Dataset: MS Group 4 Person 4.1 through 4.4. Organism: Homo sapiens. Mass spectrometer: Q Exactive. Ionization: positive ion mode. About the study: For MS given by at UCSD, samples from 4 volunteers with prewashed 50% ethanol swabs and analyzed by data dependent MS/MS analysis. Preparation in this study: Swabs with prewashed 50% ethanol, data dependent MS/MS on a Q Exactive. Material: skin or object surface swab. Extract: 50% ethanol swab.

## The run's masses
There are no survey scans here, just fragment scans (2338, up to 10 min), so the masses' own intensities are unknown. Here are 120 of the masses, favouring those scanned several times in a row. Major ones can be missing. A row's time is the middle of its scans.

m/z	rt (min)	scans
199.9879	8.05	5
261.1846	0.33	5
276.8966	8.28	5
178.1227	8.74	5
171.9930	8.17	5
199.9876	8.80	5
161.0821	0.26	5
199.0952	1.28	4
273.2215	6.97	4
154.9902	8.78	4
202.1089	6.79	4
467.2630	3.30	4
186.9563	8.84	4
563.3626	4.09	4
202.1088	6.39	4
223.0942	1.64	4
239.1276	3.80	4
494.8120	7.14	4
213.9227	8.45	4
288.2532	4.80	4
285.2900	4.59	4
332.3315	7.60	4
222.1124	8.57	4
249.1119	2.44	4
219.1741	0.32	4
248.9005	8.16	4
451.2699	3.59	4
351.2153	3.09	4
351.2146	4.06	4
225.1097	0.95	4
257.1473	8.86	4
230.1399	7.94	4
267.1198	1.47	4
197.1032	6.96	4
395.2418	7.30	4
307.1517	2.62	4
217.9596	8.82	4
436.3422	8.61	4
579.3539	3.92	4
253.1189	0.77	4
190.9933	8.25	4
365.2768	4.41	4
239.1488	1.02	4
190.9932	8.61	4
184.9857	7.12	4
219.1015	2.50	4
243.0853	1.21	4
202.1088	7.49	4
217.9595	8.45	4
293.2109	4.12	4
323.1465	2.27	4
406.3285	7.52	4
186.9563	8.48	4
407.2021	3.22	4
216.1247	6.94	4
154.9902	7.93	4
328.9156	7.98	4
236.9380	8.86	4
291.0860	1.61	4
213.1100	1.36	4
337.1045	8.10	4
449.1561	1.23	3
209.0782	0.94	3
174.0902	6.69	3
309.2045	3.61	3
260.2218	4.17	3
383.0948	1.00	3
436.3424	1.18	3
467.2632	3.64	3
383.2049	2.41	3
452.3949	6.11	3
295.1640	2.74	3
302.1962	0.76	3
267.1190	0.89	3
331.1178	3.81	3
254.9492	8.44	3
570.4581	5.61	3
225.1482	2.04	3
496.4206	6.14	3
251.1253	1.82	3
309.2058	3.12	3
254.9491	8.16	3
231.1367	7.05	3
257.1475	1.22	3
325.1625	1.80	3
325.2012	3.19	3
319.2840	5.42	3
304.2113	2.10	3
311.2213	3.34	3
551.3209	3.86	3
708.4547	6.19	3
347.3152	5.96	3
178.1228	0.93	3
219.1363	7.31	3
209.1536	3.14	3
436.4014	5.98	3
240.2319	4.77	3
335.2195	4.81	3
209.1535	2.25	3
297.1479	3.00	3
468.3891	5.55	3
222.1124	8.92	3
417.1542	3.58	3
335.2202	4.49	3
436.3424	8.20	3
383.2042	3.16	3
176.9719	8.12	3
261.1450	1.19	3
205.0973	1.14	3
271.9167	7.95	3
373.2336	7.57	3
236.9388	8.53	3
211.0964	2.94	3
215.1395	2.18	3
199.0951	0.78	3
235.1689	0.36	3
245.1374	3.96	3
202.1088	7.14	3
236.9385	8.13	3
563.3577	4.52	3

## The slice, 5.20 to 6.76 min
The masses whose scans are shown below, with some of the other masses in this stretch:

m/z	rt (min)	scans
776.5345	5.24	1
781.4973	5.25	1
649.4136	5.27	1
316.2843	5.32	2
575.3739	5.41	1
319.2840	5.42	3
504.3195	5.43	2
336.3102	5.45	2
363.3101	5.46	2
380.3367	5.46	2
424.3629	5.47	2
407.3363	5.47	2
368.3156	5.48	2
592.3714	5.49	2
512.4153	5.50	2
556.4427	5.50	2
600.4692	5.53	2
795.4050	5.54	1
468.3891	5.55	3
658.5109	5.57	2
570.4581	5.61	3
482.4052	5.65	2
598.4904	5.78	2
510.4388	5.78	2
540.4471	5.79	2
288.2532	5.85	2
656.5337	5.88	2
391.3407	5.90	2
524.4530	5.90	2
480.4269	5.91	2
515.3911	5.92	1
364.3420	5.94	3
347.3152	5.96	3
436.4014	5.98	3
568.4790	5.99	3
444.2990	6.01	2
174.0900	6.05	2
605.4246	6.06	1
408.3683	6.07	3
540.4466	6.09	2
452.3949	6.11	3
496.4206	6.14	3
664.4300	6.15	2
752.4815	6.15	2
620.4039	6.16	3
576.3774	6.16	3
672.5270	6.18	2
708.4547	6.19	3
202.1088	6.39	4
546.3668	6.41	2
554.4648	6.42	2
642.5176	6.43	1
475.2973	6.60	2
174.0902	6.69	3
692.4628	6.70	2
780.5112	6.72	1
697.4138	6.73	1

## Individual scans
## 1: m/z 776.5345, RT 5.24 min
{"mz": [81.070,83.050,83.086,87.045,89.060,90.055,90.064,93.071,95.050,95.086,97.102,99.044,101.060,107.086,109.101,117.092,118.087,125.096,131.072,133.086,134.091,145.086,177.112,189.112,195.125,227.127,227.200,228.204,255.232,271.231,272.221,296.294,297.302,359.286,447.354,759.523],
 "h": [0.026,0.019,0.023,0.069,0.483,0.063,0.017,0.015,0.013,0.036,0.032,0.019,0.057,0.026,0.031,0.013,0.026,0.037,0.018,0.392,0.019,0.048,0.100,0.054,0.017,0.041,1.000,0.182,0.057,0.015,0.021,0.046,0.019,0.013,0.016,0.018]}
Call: Tentative composition C37H78NO15+. (p = 0.66).
Chance of each structure for C37H74O15 [M+NH4]+: CCCCCCCCCCCC(=O)OCCOCCOCCOCCOCC(O)COCCOCCOCCOCCOCCOCCOCCO (in silico): 5% | CCCCCCCCCCCC(=O)OCCOCCOCCOCCOCCOCCOCCOCC(O)COCCOCCOCCOCCO (in silico): 3% | CCCCCCCCCCCC(=O)OCCOCCOCCOCCOCCOCCOCCOCCOCCOCCOCCOCC(O)CO (in silico): 3% | something else: 89%
Peak formulas, by exact mass: 87.045: C4H7O2+ | 89.060: C4H9O2+ | 101.060: C5H9O2+ | 133.086: C6H13O3+ | 145.086: C7H13O3+ | 177.112: C8H17O4+ | 189.112: C9H17O4+ | 227.127: C12H19O4+ | 227.200: C14H27O2+ | 255.232: C16H31O2+ | 296.294: C19H38NO+

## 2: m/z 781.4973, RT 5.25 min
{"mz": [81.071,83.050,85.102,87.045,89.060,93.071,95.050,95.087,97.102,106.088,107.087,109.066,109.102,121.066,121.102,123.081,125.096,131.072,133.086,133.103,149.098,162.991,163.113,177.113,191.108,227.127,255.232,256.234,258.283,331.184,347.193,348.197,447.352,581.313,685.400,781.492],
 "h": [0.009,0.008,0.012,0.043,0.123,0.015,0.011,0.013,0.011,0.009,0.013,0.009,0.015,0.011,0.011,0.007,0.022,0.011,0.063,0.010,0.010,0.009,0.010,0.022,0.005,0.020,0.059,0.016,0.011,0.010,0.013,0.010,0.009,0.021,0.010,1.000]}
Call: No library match. No confident formula. Fragments with one fitting formula: 133.086 C6H13O3+, 125.096 C8H13O+, 89.060 C4H9O2+, 87.045 C4H7O2+. Possible markers: 133.086 (polyethylene glycol unit), 89.060 (polyethylene glycol unit).

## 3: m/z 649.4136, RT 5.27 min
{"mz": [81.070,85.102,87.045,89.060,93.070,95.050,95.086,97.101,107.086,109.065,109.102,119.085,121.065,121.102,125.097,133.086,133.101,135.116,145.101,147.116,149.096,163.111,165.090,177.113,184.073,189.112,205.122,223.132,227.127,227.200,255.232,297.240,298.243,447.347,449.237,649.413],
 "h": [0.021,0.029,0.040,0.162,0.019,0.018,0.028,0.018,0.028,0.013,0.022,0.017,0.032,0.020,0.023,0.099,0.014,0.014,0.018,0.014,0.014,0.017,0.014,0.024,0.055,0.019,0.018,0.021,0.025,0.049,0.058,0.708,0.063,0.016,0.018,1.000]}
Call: Tentative composition C31H62NaO12+. This ion alone may not settle the call. (p = 0.62).
Peak formulas, by exact mass: 85.102: C6H13+ | 87.045: C4H7O2+ | 89.060: C4H9O2+ | 95.086: C7H11+ | 107.086: C8H11+ | 121.065: C8H9O+ | 133.086: C6H13O3+ | 227.200: C14H27O2+ | 255.232: C16H31O2+ | 297.240: C16H34NaO3+ | 649.413: C31H62NaO12+ (precursor)

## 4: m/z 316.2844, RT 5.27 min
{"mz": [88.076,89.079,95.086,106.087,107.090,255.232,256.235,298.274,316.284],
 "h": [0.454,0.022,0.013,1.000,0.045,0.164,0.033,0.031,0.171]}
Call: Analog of Lauryl diethanolamide (CCCCCCCCCCCC(=O)N(CCO)CCO); mass difference +28.0313, +C2H4. Likely C18H37NO3, observed as [M+H]+. Likely change: C2H4 more (chain two carbons longer, or two methyls). Treat the relationship as a lead only.
Peak formulas, by exact mass: 88.076: C4H10NO+ | 95.086: C7H11+ | 106.087: C4H12NO2+ | 255.232: C16H31O2+ (loss of C2H7NO) | 298.274: C18H36NO2+ (loss of H2O) | 316.284: C18H38NO3+ (precursor)

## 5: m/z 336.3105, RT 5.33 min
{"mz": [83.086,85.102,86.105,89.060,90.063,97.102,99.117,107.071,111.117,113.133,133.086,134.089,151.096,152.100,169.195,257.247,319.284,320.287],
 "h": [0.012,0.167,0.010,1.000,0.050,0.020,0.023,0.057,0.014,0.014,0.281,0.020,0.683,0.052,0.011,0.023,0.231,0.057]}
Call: Likely Triethylene Glycol Monododecyl Ether, CCCCCCCCCCCCOCCOCCOCCO or a close isomer (C18H38O4, [M+NH4]+). (p = 0.72). Likely class: Organooxygen compounds.
Peak formulas, by exact mass: 85.102: C6H13+ | 107.071: C4H11O3+ | 151.096: C6H15O4+ | 319.284: C18H39O4+ (loss of NH3)

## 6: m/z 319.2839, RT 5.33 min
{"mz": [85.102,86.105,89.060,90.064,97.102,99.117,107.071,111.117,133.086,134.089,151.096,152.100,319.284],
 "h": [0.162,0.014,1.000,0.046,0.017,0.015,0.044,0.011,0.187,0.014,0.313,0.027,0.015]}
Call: Elutes with scan 5, and the two masses fit one molecule, C18H38O4, as [M+NH4]+ there and [M+H]+ here. Level 3: C18H38O4 | [M+H]+ | Triethylene Glycol Monododecyl Ether or isomer | CCCCCCCCCCCCOCCOCCOCCO Chain, branch and double-bond positions are not determined.
Peak formulas, by exact mass: 85.102: C6H13+ | 97.102: C7H13+ | 99.117: C7H15+ | 107.071: C4H11O3+ | 111.117: C8H15+ | 151.096: C6H15O4+ | 319.284: C18H39O4+ (precursor)

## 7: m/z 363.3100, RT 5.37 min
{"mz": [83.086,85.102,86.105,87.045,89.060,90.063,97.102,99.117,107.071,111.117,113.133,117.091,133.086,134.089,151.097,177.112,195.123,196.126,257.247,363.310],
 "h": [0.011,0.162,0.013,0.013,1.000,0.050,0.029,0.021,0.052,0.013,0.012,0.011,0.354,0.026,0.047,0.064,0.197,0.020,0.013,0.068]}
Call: The ion is C20H43O5+. (p = 1.00). Likely class: Organooxygen compounds.
Peak formulas, by exact mass: 85.102: C6H13+ | 107.071: C4H11O3+ | 151.097: C6H15O4+ | 195.123: C8H19O5+ | 363.310: C20H43O5+ (precursor)

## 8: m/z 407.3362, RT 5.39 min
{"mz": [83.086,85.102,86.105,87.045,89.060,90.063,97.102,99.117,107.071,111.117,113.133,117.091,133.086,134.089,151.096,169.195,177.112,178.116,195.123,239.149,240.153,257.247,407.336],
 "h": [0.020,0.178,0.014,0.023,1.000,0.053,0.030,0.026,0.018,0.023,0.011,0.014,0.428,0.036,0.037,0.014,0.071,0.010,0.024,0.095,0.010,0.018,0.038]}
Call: Tentative: Laureth-5 (C22H46O6, [M+H]+), CCCCCCCCCCCCOCCOCCOCCOCCOCCO, or a close isomer. Branching and double-bond position are not determined by this spectrum. Compound class: Organic oxygen compounds / Organooxygen compounds.
Peak formulas, by exact mass: 85.102: C6H13+ | 97.102: C7H13+ | 99.117: C7H15+ | 111.117: C8H15+ | 113.133: C8H17+ | 117.091: C6H13O2+ | 151.096: C6H15O4+ | 169.195: C12H25+ | 195.123: C8H19O5+ | 239.149: C10H23O6+ | 407.336: C22H47O6+ (precursor)

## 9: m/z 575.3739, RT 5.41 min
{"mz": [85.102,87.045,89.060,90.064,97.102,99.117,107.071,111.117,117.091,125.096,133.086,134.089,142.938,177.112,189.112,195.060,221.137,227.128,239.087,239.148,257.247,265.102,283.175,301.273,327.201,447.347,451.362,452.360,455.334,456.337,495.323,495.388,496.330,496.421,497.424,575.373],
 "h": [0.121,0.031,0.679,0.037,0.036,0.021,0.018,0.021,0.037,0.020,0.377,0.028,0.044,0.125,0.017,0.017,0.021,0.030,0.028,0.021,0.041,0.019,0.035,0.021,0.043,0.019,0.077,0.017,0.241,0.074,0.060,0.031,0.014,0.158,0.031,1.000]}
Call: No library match. No confident formula. Fragments with one fitting formula: 133.086 C6H13O3+, 117.091 C6H13O2+, 97.102 C7H13+, 89.060 C4H9O2+, 85.102 C6H13+. Possible markers: 133.086 (polyethylene glycol unit), 89.060 (polyethylene glycol unit).

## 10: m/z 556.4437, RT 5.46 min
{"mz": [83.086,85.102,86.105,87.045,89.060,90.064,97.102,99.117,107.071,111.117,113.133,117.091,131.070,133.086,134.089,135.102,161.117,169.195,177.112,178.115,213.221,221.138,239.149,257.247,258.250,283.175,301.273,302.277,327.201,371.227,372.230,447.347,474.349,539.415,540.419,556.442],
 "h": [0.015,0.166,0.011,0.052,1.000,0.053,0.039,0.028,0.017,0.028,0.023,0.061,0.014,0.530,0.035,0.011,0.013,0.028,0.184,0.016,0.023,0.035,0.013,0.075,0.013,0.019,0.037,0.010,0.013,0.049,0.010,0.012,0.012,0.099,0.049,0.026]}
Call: The ion is C28H62NO9+. (p = 1.00). Likely class: Organooxygen compounds.
Peak formulas, by exact mass: 85.102: C6H13+ | 87.045: C4H7O2+ | 89.060: C4H9O2+ | 117.091: C6H13O2+ | 133.086: C6H13O3+ | 177.112: C8H17O4+ | 257.247: C16H33O2+ | 371.227: C16H35O9+ | 539.415: C28H59O9+ (loss of NH3) | 556.442: C28H62NO9+ (precursor)

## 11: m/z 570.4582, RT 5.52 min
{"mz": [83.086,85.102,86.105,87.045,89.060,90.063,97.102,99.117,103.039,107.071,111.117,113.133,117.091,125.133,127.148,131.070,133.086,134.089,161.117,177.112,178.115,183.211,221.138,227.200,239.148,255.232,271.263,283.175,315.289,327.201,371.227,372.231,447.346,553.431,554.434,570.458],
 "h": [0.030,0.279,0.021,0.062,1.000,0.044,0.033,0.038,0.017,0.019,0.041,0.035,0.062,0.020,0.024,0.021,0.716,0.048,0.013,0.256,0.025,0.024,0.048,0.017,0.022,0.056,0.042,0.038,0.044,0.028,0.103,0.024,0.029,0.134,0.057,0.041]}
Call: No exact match. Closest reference: Polidocanol, CCCCCCCCCCCCOCCOCCOCCOCCOCCOCCOCCOCCOCCO ([M+NH4]+ 600.4681), shifted by -30.0106 (-CH2O). So [M+NH4]+ of C29H60O9. The link is tentative.
Peak formulas, by exact mass: 83.086: C6H11+ | 85.102: C6H13+ | 87.045: C4H7O2+ | 89.060: C4H9O2+ | 97.102: C7H13+ | 99.117: C7H15+ | 107.071: C4H11O3+ | 111.117: C8H15+ | 113.133: C8H17+ | 117.091: C6H13O2+ | 125.133: C9H17+ | 127.148: C9H19+ | 131.070: C6H11O3+ | 133.086: C6H13O3+ | 161.117: C8H17O3+ | 177.112: C8H17O4+ | 183.211: C13H27+ | 221.138: C10H21O5+ | 239.148: C10H23O6+ | 271.263: C17H35O2+ | 283.175: C12H27O7+ | 327.201: C14H31O8+ | 371.227: C16H35O9+ | 553.431: C29H61O9+ (loss of NH3) | 570.458: C29H64NO9+ (precursor)

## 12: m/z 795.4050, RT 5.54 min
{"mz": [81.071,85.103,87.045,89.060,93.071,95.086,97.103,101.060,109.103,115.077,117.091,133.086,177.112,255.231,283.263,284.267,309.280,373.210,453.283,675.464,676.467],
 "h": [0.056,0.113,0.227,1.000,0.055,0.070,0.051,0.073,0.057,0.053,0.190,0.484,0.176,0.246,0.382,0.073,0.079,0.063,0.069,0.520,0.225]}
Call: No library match. No confident formula. Fragments with one fitting formula: 133.086 C6H13O3+, 117.091 C6H13O2+, 101.060 C5H9O2+, 95.086 C7H11+, 89.060 C4H9O2+, 87.045 C4H7O2+. Possible markers: 133.086 (polyethylene glycol unit), 89.060 (polyethylene glycol unit).

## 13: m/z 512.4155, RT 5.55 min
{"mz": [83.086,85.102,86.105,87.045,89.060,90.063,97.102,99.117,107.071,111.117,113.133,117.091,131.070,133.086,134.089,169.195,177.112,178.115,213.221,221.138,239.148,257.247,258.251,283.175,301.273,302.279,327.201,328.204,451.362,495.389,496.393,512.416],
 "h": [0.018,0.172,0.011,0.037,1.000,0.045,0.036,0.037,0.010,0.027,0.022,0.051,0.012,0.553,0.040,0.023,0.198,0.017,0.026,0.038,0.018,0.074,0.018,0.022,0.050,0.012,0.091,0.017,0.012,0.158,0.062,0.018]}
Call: The ion is C26H58NO8+. (p = 0.99).
Peak formulas, by exact mass: 85.102: C6H13+ | 89.060: C4H9O2+ | 117.091: C6H13O2+ | 133.086: C6H13O3+ | 177.112: C8H17O4+ | 257.247: C16H33O2+ | 327.201: C14H31O8+ | 495.389: C26H55O8+ (loss of NH3) | 512.416: C26H58NO8+ (precursor)

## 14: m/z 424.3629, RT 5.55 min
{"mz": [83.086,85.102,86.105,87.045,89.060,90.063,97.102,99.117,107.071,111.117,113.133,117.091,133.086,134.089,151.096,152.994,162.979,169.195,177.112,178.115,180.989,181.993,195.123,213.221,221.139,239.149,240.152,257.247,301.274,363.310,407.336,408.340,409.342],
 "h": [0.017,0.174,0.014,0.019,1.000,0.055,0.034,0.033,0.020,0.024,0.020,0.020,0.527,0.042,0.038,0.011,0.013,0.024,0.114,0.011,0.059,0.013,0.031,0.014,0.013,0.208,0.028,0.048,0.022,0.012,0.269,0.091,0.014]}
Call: Comes out with scan 8, and the two masses fit one molecule, C22H46O6, as [M+H]+ there and [M+NH4]+ here. Likely Laureth-5, CCCCCCCCCCCCOCCOCCOCCOCCOCCO or a close isomer (C22H46O6, [M+NH4]+). (p = 0.81).
Peak formulas, by exact mass: 85.102: C6H13+ | 239.149: C10H23O6+ | 407.336: C22H47O6+ (loss of NH3)

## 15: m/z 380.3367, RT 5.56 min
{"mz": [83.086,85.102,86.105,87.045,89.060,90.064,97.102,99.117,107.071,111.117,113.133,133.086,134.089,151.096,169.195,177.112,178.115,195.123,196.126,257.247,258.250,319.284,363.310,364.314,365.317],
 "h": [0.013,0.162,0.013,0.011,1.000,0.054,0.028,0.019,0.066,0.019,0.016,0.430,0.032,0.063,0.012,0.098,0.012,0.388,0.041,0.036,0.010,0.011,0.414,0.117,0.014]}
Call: Likely 3,6,9,12-Tetraoxatetracosan-1-ol, CCCCCCCCCCCCOCCOCCOCCOCCO or a close isomer (C20H42O5, [M+NH4]+). (p = 0.82). Likely class: Organooxygen compounds.
Peak formulas, by exact mass: 85.102: C6H13+ | 107.071: C4H11O3+ | 151.096: C6H15O4+ | 195.123: C8H19O5+ | 363.310: C20H43O5+ (loss of NH3)

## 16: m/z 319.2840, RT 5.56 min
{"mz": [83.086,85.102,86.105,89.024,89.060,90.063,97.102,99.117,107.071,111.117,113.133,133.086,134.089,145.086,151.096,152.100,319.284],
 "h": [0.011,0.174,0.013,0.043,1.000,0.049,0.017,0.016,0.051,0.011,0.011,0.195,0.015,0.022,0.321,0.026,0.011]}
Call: This mass peaks at the same time as that of scan 5, and the two masses fit one molecule, C18H38O4, as [M+NH4]+ there and [M+H]+ here. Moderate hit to Triethylene Glycol Monododecyl Ether, CCCCCCCCCCCCOCCOCCOCCO; C18H38O4 as [M+H]+. The formula is firmer than the structure. Chain, branch and double-bond positions are not determined.
Peak formulas, by exact mass: 85.102: C6H13+ | 97.102: C7H13+ | 99.117: C7H15+ | 107.071: C4H11O3+ | 111.117: C8H15+ | 113.133: C8H17+ | 151.096: C6H15O4+ | 319.284: C18H39O4+ (precursor)

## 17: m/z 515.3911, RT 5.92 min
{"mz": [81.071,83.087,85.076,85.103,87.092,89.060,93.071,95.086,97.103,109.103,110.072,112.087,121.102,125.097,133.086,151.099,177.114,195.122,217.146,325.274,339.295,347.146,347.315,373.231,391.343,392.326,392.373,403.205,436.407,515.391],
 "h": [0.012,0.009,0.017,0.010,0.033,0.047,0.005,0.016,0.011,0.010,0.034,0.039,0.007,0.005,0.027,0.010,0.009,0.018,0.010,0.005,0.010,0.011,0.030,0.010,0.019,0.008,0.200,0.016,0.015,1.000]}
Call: The ion is C27H56NaO7+. This ion alone may not settle the call.

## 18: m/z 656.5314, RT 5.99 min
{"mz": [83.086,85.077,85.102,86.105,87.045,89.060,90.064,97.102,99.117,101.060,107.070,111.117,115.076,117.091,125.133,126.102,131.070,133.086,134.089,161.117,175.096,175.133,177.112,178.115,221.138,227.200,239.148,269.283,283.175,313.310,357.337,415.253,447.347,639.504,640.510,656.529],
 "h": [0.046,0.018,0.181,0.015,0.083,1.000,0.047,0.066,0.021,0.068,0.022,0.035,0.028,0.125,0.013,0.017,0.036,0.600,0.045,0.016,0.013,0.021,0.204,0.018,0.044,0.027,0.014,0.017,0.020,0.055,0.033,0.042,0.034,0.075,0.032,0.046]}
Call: [M+NH4]+ of C34H70O10; a weak lead is CCCCCCCCCCCCCCCCOCCOCCOCCOCCOCCOCCOCCOCCOCCO or something close to it. (p = 0.52).
Chance of each structure for C34H70O10 [M+NH4]+: CCCCCCCCCCCCCCCCOCCOCCOCCOCCOCCOCCOCCOCCOCCO: 46% | something else: 54%
Peak formulas, by exact mass: 83.086: C6H11+ | 85.102: C6H13+ | 87.045: C4H7O2+ | 97.102: C7H13+ | 101.060: C5H9O2+ | 117.091: C6H13O2+ | 313.310: C20H41O2+ | 415.253: C18H39O10+ | 639.504: C34H71O10+ (loss of NH3) | 656.529: C34H74NO10+ (precursor)

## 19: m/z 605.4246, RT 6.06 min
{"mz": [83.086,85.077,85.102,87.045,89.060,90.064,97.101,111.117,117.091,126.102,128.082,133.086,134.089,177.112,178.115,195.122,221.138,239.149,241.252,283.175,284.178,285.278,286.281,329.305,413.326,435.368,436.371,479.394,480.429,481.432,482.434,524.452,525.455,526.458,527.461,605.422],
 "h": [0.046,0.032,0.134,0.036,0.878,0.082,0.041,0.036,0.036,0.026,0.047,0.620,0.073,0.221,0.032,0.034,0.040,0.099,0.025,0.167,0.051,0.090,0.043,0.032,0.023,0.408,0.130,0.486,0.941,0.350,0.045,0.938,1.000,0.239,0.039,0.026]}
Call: Tentative composition C32H61O10+.

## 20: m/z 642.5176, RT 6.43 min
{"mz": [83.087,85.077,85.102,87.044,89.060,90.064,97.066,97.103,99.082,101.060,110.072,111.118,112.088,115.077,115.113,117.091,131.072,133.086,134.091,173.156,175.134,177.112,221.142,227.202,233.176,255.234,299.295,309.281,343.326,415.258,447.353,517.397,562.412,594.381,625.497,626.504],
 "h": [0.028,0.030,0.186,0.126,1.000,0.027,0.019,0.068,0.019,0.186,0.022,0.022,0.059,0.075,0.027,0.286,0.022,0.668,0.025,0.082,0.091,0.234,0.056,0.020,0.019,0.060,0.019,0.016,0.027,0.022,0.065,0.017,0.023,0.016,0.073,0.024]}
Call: Tentative composition C33H72NO10+. (p = 0.88). Likely class: Organooxygen compounds. This scan alone may not settle the call.
Peak formulas, by exact mass: 85.102: C6H13+ | 87.044: C4H7O2+ | 89.060: C4H9O2+ | 101.060: C5H9O2+ | 117.091: C6H13O2+ | 133.086: C6H13O3+ | 175.134: C9H19O3+ | 177.112: C8H17O4+

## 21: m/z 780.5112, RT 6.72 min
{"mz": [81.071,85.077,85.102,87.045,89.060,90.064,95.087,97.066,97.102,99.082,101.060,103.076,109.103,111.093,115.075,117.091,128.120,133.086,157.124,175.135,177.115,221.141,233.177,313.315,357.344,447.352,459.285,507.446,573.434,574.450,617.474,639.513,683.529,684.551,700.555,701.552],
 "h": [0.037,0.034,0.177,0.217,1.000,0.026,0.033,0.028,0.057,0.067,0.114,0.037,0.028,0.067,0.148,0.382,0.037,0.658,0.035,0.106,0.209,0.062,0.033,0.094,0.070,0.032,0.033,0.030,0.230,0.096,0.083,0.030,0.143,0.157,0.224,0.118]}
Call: Tentative composition C36H78NO14S+. (p = 0.71).
Peak formulas, by exact mass: 85.102: C6H13+ | 87.045: C4H7O2+ | 89.060: C4H9O2+ | 97.102: C7H13+ | 101.060: C5H9O2+ | 115.075: C6H11O2+ | 117.091: C6H13O2+ | 133.086: C6H13O3+ | 175.135: C12H17N+• | 177.115: C11H15NO+• | 683.529: C36H75O11+ (loss of H3NO3S)

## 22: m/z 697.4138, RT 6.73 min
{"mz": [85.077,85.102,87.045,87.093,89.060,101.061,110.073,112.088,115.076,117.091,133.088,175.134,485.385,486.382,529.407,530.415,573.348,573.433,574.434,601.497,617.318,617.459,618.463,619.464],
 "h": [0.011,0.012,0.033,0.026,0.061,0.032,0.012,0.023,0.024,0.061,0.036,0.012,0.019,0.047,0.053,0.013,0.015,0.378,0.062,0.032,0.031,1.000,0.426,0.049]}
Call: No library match. No confident formula. Mass differences fit SO3 to 617.459. Fragments with one fitting formula: 117.091 C6H13O2+, 89.060 C4H9O2+.

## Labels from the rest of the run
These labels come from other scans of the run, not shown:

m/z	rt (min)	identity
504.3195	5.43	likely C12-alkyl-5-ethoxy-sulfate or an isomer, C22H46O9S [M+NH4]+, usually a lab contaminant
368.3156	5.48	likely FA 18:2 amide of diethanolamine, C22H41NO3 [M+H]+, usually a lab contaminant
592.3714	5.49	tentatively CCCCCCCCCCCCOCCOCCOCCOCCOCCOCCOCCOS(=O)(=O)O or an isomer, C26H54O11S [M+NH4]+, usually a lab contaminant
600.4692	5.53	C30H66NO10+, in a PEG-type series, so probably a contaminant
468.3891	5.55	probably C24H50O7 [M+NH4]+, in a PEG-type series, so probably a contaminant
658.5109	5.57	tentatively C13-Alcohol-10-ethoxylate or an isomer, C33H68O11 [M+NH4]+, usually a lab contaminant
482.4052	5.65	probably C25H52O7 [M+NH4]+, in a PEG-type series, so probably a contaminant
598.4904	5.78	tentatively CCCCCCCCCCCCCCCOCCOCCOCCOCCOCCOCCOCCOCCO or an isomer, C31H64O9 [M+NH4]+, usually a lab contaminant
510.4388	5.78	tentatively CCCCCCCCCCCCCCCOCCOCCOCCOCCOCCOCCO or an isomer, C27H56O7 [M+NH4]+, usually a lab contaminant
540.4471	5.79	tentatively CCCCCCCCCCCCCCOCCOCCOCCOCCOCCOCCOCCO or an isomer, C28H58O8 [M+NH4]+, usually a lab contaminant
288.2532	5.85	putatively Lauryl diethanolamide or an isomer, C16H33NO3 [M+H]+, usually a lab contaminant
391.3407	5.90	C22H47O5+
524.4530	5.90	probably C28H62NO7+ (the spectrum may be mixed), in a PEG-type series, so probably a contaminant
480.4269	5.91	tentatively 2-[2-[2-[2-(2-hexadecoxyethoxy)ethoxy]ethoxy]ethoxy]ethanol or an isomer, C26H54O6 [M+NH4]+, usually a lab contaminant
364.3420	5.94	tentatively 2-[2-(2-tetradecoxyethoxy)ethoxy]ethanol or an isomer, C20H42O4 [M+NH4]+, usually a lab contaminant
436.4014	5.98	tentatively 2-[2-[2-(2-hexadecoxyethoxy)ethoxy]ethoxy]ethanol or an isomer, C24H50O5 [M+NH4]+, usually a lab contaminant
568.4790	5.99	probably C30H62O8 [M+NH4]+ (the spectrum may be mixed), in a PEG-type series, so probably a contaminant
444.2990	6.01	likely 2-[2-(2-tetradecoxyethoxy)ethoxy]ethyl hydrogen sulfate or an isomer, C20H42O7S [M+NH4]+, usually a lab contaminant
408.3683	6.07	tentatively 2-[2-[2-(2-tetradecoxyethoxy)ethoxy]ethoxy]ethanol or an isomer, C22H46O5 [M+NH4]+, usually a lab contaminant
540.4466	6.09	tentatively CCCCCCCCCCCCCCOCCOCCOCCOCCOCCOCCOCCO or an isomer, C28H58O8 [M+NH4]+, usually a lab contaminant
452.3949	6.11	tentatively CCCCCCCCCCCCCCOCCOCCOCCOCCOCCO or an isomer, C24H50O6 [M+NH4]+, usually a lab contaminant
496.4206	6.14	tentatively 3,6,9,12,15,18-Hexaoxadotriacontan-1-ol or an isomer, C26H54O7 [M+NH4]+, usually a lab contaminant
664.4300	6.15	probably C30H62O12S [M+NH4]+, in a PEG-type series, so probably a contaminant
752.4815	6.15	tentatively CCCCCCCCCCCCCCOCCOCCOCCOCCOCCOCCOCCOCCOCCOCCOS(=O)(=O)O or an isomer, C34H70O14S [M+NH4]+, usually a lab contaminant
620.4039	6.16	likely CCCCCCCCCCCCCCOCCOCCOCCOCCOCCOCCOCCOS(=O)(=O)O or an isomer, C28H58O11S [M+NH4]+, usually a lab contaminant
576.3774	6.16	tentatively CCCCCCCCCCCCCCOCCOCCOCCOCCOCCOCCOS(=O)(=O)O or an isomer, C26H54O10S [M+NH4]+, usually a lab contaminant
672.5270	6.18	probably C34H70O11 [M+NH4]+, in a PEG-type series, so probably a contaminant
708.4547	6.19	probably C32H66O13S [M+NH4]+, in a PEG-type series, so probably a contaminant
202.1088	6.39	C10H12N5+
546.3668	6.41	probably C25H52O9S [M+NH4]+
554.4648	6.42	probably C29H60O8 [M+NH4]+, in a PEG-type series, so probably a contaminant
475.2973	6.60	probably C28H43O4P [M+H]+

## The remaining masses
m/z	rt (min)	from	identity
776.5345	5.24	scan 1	tentatively C37H78NO15+
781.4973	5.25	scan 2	unknown
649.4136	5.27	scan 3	tentatively C31H62NaO12+
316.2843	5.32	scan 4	probably C18H37NO3 [M+H]+
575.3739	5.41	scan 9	unknown
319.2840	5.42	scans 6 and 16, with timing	probably [M+H]+ of the molecule that gives 336.3102 (likely Triethylene Glycol Monododecyl Ether or an isomer), usually a lab contaminant
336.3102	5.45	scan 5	likely Triethylene Glycol Monododecyl Ether or an isomer, C18H38O4 [M+NH4]+, usually a lab contaminant
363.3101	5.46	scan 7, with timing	probably [M+H]+ of the molecule that gives 380.3367 (likely 3,6,9,12-Tetraoxatetracosan-1-ol or an isomer), usually a lab contaminant
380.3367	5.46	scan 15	likely 3,6,9,12-Tetraoxatetracosan-1-ol or an isomer, C20H42O5 [M+NH4]+, usually a lab contaminant
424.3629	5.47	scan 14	likely Laureth-5 or an isomer, C22H46O6 [M+NH4]+, usually a lab contaminant
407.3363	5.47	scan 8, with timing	probably [M+H]+ of the molecule that gives 424.3629 (likely Laureth-5 or an isomer), usually a lab contaminant
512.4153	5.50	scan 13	C26H58NO8+, in a PEG-type series, so probably a contaminant
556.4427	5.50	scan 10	C28H62NO9+, in a PEG-type series, so probably a contaminant
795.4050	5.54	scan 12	unknown
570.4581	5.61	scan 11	probably C29H60O9 [M+NH4]+, in a PEG-type series, so probably a contaminant
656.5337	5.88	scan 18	tentatively CCCCCCCCCCCCCCCCOCCOCCOCCOCCOCCOCCOCCOCCOCCO or an isomer, C34H70O10 [M+NH4]+, usually a lab contaminant
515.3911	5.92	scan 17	probably C27H56NaO7+
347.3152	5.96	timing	probably [M+H]+ of the molecule that gives 364.3420 (tentatively 2-[2-(2-tetradecoxyethoxy)ethoxy]ethanol or an isomer), usually a lab contaminant
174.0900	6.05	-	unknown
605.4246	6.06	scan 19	tentatively C32H61O10+
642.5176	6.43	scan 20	tentatively C33H72NO10+, in a PEG-type series, so probably a contaminant
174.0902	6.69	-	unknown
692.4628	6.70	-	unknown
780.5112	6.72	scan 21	tentatively C36H78NO14S+
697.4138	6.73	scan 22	unknown

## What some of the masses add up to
- At 5.45 min, 2 masses probably come from one molecule, likely Triethylene Glycol Monododecyl Ether or an isomer (C18H38O4), usually a lab contaminant: 336.3102 [M+NH4]+ and 319.2840 [M+H]+.
- At 5.46 min, 2 masses probably come from one molecule, likely 3,6,9,12-Tetraoxatetracosan-1-ol or an isomer (C20H42O5), usually a lab contaminant: 380.3367 [M+NH4]+ and 363.3101 [M+H]+.
- At 5.47 min, 2 masses probably come from one molecule, likely Laureth-5 or an isomer (C22H46O6), usually a lab contaminant: 424.3629 [M+NH4]+ and 407.3363 [M+H]+.
- At 5.94 min, 2 masses probably come from one molecule, tentatively 2-[2-(2-tetradecoxyethoxy)ethoxy]ethanol or an isomer (C20H42O4), usually a lab contaminant: 364.3420 [M+NH4]+ and 347.3152 [M+H]+.